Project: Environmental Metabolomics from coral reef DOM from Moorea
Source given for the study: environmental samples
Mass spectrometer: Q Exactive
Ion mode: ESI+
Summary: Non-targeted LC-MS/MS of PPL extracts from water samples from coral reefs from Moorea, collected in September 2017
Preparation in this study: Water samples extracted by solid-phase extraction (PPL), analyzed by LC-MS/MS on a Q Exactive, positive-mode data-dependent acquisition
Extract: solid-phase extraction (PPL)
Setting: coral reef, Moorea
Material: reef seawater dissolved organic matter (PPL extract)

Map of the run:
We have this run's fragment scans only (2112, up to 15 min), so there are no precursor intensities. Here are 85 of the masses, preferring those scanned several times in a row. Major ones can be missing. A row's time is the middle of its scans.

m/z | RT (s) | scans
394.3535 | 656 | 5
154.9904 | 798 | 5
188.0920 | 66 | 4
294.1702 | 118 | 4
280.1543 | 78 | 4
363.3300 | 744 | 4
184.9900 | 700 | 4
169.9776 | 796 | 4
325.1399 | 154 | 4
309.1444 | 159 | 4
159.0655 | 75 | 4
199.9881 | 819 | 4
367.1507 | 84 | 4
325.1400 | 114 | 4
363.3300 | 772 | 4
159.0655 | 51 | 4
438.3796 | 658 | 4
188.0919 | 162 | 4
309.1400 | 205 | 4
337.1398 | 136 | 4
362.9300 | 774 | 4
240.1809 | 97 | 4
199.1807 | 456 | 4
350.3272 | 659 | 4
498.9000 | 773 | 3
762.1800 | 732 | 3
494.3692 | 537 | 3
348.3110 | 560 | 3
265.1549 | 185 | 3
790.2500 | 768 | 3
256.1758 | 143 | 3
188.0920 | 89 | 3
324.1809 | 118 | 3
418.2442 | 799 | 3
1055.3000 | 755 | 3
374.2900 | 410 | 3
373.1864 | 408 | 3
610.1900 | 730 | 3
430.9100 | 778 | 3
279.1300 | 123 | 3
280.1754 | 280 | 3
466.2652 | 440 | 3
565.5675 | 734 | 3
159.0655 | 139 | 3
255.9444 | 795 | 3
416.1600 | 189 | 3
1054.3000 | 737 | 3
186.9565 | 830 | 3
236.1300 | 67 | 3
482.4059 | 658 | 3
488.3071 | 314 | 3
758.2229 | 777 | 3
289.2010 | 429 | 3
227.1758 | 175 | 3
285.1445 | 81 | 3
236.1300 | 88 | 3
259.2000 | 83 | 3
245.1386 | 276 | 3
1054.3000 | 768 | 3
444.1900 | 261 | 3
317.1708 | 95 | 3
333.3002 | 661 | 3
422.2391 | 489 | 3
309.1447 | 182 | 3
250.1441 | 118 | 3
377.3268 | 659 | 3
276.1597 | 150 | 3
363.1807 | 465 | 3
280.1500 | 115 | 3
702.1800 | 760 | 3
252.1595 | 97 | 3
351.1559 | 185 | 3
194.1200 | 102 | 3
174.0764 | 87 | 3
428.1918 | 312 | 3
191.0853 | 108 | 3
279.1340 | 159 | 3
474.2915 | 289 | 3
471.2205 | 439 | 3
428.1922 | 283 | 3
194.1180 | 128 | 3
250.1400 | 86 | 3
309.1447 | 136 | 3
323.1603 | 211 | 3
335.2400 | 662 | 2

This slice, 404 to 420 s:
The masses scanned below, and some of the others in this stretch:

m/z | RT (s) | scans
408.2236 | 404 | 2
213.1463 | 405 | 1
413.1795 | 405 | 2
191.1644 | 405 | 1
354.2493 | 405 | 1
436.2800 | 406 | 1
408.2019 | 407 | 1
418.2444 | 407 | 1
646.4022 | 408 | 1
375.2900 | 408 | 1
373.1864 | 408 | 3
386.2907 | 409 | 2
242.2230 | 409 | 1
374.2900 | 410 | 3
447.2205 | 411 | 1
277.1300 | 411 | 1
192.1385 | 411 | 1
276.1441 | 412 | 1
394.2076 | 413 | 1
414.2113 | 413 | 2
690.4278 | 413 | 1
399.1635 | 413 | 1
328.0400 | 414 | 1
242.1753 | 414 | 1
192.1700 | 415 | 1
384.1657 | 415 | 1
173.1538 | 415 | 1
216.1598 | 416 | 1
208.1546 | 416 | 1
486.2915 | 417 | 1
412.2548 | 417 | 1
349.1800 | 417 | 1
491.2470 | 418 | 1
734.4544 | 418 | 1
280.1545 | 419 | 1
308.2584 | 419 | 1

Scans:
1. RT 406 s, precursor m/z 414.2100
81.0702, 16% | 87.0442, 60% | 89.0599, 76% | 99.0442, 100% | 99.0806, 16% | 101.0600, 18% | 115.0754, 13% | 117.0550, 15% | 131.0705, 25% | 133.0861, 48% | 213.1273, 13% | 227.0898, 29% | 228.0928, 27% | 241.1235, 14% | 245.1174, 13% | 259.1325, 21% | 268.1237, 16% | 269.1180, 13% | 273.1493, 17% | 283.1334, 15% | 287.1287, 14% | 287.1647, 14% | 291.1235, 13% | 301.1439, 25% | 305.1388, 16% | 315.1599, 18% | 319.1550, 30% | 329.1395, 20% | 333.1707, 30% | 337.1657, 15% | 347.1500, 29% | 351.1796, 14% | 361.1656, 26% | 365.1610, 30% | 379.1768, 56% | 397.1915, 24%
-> Ion C18H33NNaO8+, likely [M+Na]+ of C18H33NO8; structure open. This ion alone may not settle the call. (p = 0.75).
Peak assignments: m/z 337.1657 C18H25O6+; m/z 319.1550 C18H23O5+; m/z 305.1388 C17H21O5+; m/z 291.1235 C16H19O5+; m/z 287.1287 C17H19O4+; m/z 273.1493 C17H21O3+; m/z 259.1325 C16H19O3+; m/z 245.1174 C15H17O3+; m/z 241.1235 C16H17O2+; m/z 227.0898 C9H16NaO5+; m/z 213.1273 C15H17O+; m/z 133.0861 C6H13O3+; m/z 131.0705 C6H11O3+; m/z 117.0550 C5H9O3+; m/z 115.0754 C6H11O2+; m/z 101.0600 C5H9O2+; m/z 99.0806 C6H11O+; m/z 99.0442 C5H7O2+; m/z 89.0599 C4H9O2+; m/z 87.0442 C4H7O2+; m/z 81.0702 C6H9+

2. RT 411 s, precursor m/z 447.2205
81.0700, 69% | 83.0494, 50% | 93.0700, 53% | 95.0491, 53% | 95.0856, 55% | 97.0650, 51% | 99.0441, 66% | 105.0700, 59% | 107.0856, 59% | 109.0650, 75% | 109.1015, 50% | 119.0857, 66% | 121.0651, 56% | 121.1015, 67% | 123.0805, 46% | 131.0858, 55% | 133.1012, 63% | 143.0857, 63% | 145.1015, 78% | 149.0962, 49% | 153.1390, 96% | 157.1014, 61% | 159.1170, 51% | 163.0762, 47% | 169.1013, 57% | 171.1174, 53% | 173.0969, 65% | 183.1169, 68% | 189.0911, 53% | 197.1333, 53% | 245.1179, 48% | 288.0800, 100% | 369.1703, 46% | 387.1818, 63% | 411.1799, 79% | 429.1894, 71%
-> Ion C19H36NaO10+, likely [M+Na]+ of C19H36O10; structure open. This ion alone may not settle the call. (p = 0.92).
Peak assignments: m/z 245.1179 C15H17O3+; m/z 197.1333 C15H17+; m/z 189.0911 C12H13O2+; m/z 183.1169 C14H15+; m/z 173.0969 C12H13O+; m/z 171.1174 C13H15+; m/z 169.1013 C13H13+; m/z 163.0762 C10H11O2+; m/z 159.1170 C12H15+; m/z 157.1014 C12H13+; m/z 149.0962 C10H13O+; m/z 145.1015 C11H13+; m/z 143.0857 C11H11+; m/z 133.1012 C10H13+; m/z 131.0858 C10H11+; m/z 123.0805 C8H11O+; m/z 121.1015 C9H13+; m/z 121.0651 C8H9O+; m/z 119.0857 C9H11+; m/z 109.1015 C8H13+; m/z 109.0650 C7H9O+; m/z 107.0856 C8H11+; m/z 105.0700 C8H9+; m/z 99.0441 C5H7O2+; m/z 97.0650 C6H9O+; m/z 95.0856 C7H11+; m/z 95.0491 C6H7O+; m/z 93.0700 C7H9+; m/z 83.0494 C5H7O+; m/z 81.0700 C6H9+

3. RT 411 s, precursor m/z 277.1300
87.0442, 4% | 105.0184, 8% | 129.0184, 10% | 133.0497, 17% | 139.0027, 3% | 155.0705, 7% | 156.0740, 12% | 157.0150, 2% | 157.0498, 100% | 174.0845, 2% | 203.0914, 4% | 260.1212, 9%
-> Fragments with one fitting formula: 157.0498 C7H9O4+, 155.0705 C8H11O3+, 133.0497 C5H9O4+, 129.0184 C5H5O4+, 105.0184 C3H5O4+.

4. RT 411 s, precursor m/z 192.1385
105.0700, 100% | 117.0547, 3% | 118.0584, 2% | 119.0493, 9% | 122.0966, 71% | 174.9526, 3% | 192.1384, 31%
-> Ion C12H18NO+, likely [M+H]+ of C12H17NO; structure open. (p = 0.99).
Ranked candidates for C12H17NO [M+H]+: 0.17 N-Phenethylisobutyramide, CC(C)C(=O)NCCc1ccccc1; 0.07 C4 0 N-Acyl 2-phenylethylamine, CCCC(=O)NCCc1ccccc1; 0.76 something else
Peak assignments: m/z 192.1384 C12H18NO+ precursor; m/z 122.0966 C8H12N+; m/z 119.0493 C8H7O+; m/z 105.0700 C8H9+

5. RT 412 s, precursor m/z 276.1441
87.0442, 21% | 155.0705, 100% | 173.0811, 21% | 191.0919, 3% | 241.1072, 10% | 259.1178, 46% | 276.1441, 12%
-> Composition C12H22NO6+; not identified further. (p = 1.00).
Peak assignments: m/z 276.1441 C12H22NO6+ precursor; m/z 259.1178 C12H19O6+; m/z 241.1072 C12H17O5+; m/z 173.0811 C8H13O4+; m/z 155.0705 C8H11O3+; m/z 87.0442 C4H7O2+

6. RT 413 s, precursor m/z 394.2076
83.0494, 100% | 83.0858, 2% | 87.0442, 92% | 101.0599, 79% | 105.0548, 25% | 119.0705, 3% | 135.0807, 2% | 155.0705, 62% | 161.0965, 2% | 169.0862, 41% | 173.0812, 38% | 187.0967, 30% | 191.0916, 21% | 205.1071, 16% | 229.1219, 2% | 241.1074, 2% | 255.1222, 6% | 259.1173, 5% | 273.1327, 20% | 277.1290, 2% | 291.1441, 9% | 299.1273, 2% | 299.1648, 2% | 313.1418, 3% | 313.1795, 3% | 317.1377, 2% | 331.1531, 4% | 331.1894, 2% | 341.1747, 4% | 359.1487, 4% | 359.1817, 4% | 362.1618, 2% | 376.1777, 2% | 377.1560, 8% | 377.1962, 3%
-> Ion C17H32NO9+, likely [M+NH4]+ of C17H28O9; structure open. (p = 1.00). Likely class: Carboxylic acids and derivatives.
Ranked candidates for C17H28O9 [M+NH4]+: 0.09 CCC(O)CC(=O)OC(C)CC(=O)OC(C)CC(=O)OC(C)CC(=O)O (in silico); 0.03 COC(=O)CC(C)OC(=O)CC(C)OC(=O)CC(C)OC(=O)CC(C)O (in silico); 0.88 something else
Peak assignments: m/z 291.1441 C13H23O7+; m/z 273.1327 C13H21O6+; m/z 259.1173 C12H19O6+; m/z 205.1071 C9H17O5+; m/z 191.0916 C8H15O5+; m/z 187.0967 C9H15O4+; m/z 173.0812 C8H13O4+; m/z 169.0862 C9H13O3+; m/z 155.0705 C8H11O3+; m/z 105.0548 C4H9O3+; m/z 101.0599 C5H9O2+; m/z 87.0442 C4H7O2+; m/z 83.0494 C5H7O+

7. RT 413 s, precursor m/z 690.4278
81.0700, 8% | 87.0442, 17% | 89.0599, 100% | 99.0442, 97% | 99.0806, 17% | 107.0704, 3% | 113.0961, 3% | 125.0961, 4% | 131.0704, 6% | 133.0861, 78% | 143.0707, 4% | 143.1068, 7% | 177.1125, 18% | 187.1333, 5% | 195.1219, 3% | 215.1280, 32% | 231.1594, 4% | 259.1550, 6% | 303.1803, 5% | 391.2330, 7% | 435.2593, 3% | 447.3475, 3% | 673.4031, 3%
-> Ion C31H64NO15+, likely [M+NH4]+ of C31H60O15; structure open. (p = 0.98). Likely class: Organooxygen compounds.
Ranked candidates for C31H60O15 [M+NH4]+: 0.19 C#CCOCCOCCOCCOCCOCCOCCOCCOCCOCCOCCOCCOCCOCCOCCO; 0.06 C=CC(=O)OCCOCCOCCOCCOCCOCCOCCOCCOCCOCCOCCOCCOCCOCC; 0.75 something else
Peak assignments: m/z 303.1803 C15H27O6+; m/z 259.1550 C13H23O5+; m/z 215.1280 C11H19O4+; m/z 187.1333 C10H19O3+; m/z 177.1125 C8H17O4+; m/z 143.1068 C8H15O2+; m/z 133.0861 C6H13O3+; m/z 131.0704 C6H11O3+; m/z 99.0806 C6H11O+; m/z 99.0442 C5H7O2+; m/z 89.0599 C4H9O2+; m/z 87.0442 C4H7O2+; m/z 81.0700 C6H9+

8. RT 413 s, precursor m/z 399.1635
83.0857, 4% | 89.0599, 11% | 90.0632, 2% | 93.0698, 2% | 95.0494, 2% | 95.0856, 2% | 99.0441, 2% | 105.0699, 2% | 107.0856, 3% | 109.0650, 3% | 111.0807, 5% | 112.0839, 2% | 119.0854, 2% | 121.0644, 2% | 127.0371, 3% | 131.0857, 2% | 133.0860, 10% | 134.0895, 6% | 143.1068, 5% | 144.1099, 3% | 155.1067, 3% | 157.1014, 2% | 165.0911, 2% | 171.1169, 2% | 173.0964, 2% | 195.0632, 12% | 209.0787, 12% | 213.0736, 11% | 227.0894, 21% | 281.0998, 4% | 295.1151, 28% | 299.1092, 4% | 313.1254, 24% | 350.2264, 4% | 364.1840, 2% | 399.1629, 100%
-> Appears at about the same time as scan 6, and together they fit one molecule, C17H28O9, as [M+NH4]+ there and [M+Na]+ here. So this ion is probably C17H28NaO9+.
Ranked candidates for C17H28O9 [M+Na]+: 0.10 COC(=O)CC(C)OC(=O)CC(C)OC(=O)CC(C)OC(=O)CC(C)O (in silico); 0.90 something else
Peak assignments: m/z 399.1629 C17H28NaO9+ precursor; m/z 313.1254 C13H22NaO7+; m/z 295.1151 C13H20NaO6+; m/z 281.0998 C12H18NaO6+; m/z 227.0894 C9H16NaO5+; m/z 213.0736 C8H14NaO5+; m/z 209.0787 C9H14NaO4+; m/z 195.0632 C8H12NaO4+; m/z 173.0964 C12H13O+; m/z 171.1169 C13H15+; m/z 165.0911 C10H13O2+; m/z 157.1014 C12H13+; m/z 155.1067 C9H15O2+; m/z 143.1068 C8H15O2+; m/z 133.0860 C6H13O3+; m/z 131.0857 C10H11+; m/z 127.0371 C4H8NaO3+; m/z 121.0644 C8H9O+; m/z 119.0854 C9H11+; m/z 111.0807 C7H11O+; m/z 109.0650 C7H9O+; m/z 107.0856 C8H11+; m/z 105.0699 C8H9+; m/z 99.0441 C5H7O2+; m/z 95.0856 C7H11+; m/z 95.0494 C6H7O+; m/z 93.0698 C7H9+; m/z 89.0599 C4H9O2+; m/z 83.0857 C6H11+

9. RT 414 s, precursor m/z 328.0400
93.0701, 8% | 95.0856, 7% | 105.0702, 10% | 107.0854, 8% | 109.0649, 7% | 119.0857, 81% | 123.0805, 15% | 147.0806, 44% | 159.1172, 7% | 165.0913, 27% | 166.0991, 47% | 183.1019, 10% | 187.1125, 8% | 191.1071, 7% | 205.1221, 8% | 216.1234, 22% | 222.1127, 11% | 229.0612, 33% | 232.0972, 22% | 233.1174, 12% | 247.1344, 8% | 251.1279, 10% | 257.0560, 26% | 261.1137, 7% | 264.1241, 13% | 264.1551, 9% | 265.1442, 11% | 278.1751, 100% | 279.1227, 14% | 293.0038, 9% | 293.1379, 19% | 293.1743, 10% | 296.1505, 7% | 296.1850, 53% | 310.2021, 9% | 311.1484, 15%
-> Fragments with one fitting formula: 123.0805 C8H11O+, 119.0857 C9H11+, 109.0649 C7H9O+, 107.0854 C8H11+, 105.0702 C8H9+, 95.0856 C7H11+, 93.0701 C7H9+.

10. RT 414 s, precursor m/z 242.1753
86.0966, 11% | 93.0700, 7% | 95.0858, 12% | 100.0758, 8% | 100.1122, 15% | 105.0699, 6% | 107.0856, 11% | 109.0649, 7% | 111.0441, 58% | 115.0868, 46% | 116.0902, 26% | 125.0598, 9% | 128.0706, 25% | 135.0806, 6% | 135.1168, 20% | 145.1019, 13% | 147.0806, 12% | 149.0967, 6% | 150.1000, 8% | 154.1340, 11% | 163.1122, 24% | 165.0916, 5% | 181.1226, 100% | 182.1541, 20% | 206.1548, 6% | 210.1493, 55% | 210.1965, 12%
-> Composition C13H24NO3+; not identified further. (p = 0.95).
Peak assignments: m/z 210.1493 C12H20NO2+; m/z 206.1548 C13H20NO+; m/z 182.1541 C11H20NO+; m/z 181.1226 C11H17O2+; m/z 165.0916 C10H13O2+; m/z 163.1122 C11H15O+; m/z 149.0967 C10H13O+; m/z 147.0806 C10H11O+; m/z 145.1019 C11H13+; m/z 135.1168 C10H15+; m/z 128.0706 C6H10NO2+; m/z 125.0598 C7H9O2+; m/z 111.0441 C6H7O2+; m/z 109.0649 C7H9O+; m/z 107.0856 C8H11+; m/z 105.0699 C8H9+; m/z 100.1122 C6H14N+; m/z 100.0758 C5H10NO+; m/z 95.0858 C7H11+; m/z 93.0700 C7H9+; m/z 86.0966 C5H12N+

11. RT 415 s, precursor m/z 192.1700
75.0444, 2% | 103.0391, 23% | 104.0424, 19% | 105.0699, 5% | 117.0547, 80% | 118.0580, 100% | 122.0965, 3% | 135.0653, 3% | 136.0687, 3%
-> Not annotated.

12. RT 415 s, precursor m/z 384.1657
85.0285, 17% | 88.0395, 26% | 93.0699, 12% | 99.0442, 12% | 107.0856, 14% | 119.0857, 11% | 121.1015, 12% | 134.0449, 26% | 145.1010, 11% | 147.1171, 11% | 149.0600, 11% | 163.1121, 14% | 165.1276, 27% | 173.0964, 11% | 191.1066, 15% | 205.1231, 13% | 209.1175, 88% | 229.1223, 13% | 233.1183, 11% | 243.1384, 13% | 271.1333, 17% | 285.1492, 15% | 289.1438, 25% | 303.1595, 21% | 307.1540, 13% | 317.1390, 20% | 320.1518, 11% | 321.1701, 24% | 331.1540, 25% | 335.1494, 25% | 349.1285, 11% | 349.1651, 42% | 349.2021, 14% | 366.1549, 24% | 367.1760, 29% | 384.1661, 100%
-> Ion formula probably C18H26NO8+. (p = 0.81).
Peak assignments: m/z 384.1661 C18H26NO8+ precursor; m/z 366.1549 C18H24NO7+; m/z 349.1285 C18H21O7+; m/z 307.1540 C17H23O5+; m/z 289.1438 C17H21O4+; m/z 271.1333 C17H19O3+; m/z 243.1384 C16H19O2+; m/z 233.1183 C14H17O3+; m/z 229.1223 C15H17O2+; m/z 209.1175 C12H17O3+; m/z 205.1231 C13H17O2+; m/z 191.1066 C12H15O2+; m/z 173.0964 C12H13O+; m/z 165.1276 C11H17O+; m/z 163.1121 C11H15O+; m/z 149.0600 C9H9O2+; m/z 147.1171 C11H15+; m/z 145.1010 C11H13+; m/z 134.0449 C4H8NO4+; m/z 121.1015 C9H13+; m/z 119.0857 C9H11+; m/z 107.0856 C8H11+; m/z 99.0442 C5H7O2+; m/z 93.0699 C7H9+; m/z 88.0395 C3H6NO2+; m/z 85.0285 C4H5O2+

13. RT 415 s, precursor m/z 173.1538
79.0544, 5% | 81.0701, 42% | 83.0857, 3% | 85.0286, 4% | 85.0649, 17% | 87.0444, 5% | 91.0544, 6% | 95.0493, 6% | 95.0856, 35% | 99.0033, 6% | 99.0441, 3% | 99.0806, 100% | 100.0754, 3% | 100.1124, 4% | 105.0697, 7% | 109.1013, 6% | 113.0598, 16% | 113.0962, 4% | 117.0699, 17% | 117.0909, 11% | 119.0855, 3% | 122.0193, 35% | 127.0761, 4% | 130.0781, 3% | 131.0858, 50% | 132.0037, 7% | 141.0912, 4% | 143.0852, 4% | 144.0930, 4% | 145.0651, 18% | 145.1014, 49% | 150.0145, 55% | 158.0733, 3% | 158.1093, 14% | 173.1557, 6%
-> Ion C10H21O2+, likely [M+H]+ of C10H20O2; structure open.

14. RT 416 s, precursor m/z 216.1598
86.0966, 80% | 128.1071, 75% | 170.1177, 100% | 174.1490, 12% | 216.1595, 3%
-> [M+H]+ of C11H21NO3: Ethyl 3-(N-butylacetamido)propionate, CCCCN(CCC(=O)OCC)C(C)=O. (p = 0.96). Likely class: Carboxylic acids and derivatives.
Ranked candidates for C11H21NO3 [M+H]+: 0.96 Ethyl 3-(N-butylacetamido)propionate, CCCCN(CCC(=O)OCC)C(C)=O; 0.04 something else
Peak assignments: m/z 216.1595 C11H22NO3+ precursor; m/z 174.1490 C9H20NO2+; m/z 170.1177 C9H16NO2+; m/z 128.1071 C7H14NO+ (*CN(CCCC)C(C)=O); m/z 86.0966 C5H12N+

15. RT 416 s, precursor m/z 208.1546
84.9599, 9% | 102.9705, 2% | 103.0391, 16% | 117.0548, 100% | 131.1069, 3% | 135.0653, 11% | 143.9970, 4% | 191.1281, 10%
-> Ion C9H22NO4+, likely [M+NH4]+ of C9H18O4; structure open. Some main peaks are unassigned, so the spectrum may be mixed.

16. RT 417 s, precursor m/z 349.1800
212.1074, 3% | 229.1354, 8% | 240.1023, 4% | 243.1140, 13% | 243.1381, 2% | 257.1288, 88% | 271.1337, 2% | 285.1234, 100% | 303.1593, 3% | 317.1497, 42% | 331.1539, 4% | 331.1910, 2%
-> Likely metal adduct ion. (p = 0.55)

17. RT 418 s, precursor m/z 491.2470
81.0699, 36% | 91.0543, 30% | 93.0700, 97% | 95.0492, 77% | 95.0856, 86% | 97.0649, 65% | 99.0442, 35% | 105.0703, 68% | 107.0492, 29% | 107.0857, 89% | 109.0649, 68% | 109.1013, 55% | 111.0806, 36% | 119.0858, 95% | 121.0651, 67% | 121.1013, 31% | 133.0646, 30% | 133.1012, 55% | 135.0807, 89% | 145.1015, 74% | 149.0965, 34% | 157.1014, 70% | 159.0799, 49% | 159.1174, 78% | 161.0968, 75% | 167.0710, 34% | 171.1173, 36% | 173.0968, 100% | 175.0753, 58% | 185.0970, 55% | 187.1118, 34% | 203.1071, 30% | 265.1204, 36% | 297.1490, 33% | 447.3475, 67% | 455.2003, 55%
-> Ion C21H40NaO11+, likely [M+Na]+ of C21H40O11; structure open. This ion alone may not settle the call. (p = 0.81).
Peak assignments: m/z 203.1071 C13H15O2+; m/z 187.1118 C13H15O+; m/z 185.0970 C13H13O+; m/z 175.0753 C11H11O2+; m/z 173.0968 C12H13O+; m/z 171.1173 C13H15+; m/z 167.0710 C9H11O3+; m/z 161.0968 C11H13O+; m/z 159.1174 C12H15+; m/z 159.0799 C11H11O+; m/z 157.1014 C12H13+; m/z 149.0965 C10H13O+; m/z 145.1015 C11H13+; m/z 135.0807 C9H11O+; m/z 133.1012 C10H13+; m/z 133.0646 C9H9O+; m/z 121.1013 C9H13+; m/z 121.0651 C8H9O+; m/z 119.0858 C9H11+; m/z 111.0806 C7H11O+; m/z 109.1013 C8H13+; m/z 109.0649 C7H9O+; m/z 107.0857 C8H11+; m/z 107.0492 C7H7O+; m/z 105.0703 C8H9+; m/z 99.0442 C5H7O2+; m/z 97.0649 C6H9O+; m/z 95.0856 C7H11+; m/z 95.0492 C6H7O+; m/z 93.0700 C7H9+; m/z 91.0543 C7H7+; m/z 81.0699 C6H9+

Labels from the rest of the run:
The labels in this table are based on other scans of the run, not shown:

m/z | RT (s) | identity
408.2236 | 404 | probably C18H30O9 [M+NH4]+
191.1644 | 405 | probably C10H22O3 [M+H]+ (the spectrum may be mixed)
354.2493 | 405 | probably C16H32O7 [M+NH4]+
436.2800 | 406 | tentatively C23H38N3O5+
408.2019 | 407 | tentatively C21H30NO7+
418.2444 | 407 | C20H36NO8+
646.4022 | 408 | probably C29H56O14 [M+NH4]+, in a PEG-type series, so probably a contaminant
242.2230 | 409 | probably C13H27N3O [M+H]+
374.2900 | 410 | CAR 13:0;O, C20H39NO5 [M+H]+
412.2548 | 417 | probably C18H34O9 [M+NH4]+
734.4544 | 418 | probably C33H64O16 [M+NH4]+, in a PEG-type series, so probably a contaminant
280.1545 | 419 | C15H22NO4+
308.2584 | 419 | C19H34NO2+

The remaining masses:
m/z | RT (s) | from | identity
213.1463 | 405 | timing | probably [M+Na]+ of the molecule that gives 191.1644 (C10H22O3)
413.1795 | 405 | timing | probably [M+Na]+ of the molecule that gives 408.2236 (C18H30O9)
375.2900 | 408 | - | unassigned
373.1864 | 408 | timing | probably [M+H-H2O]+ of the molecule that gives 408.2236 (C18H30O9)
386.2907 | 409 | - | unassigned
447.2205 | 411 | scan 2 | probably C19H36O10 [M+Na]+
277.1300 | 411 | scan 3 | unassigned
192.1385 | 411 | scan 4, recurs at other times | probably C12H17NO [M+H]+ (perhaps background, or a peak's tail)
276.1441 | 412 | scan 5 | C12H22NO6+
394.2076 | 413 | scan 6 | probably C17H28O9 [M+NH4]+
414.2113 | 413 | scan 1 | probably C18H33NO8 [M+Na]+
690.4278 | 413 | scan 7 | probably C31H60O15 [M+NH4]+, in a PEG-type series, so probably a contaminant
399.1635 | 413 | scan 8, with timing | probably [M+Na]+ of the molecule that gives 394.2076 (C17H28O9)
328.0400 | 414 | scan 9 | unassigned
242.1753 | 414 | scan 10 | C13H24NO3+
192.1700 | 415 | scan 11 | unassigned
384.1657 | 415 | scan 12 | tentatively C18H26NO8+
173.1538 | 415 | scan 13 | probably C10H20O2 [M+H]+
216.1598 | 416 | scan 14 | Ethyl 3-(N-butylacetamido)propionate, C11H21NO3 [M+H]+
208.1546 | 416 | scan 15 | probably C9H18O4 [M+NH4]+ (the spectrum may be mixed)
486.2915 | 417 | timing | probably [M+NH4]+ of the molecule that gives 491.2470 (C21H40O11)
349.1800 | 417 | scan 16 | probably a metal adduct ion
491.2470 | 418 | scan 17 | probably C21H40O11 [M+Na]+

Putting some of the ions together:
- At 404 s, 3 masses probably come from one molecule, C18H30O9: 408.2236 [M+NH4]+, 413.1795 [M+Na]+ and 373.1864 [M+H-H2O]+.
- At 405 s, 2 masses probably come from one molecule, C10H22O3: 191.1644 [M+H]+ and 213.1463 [M+Na]+.
- At 413 s, 2 masses probably come from one molecule, C17H28O9: 394.2076 [M+NH4]+ and 399.1635 [M+Na]+.
- At 418 s, 2 masses probably come from one molecule, C21H40O11: 491.2470 [M+Na]+ and 486.2915 [M+NH4]+.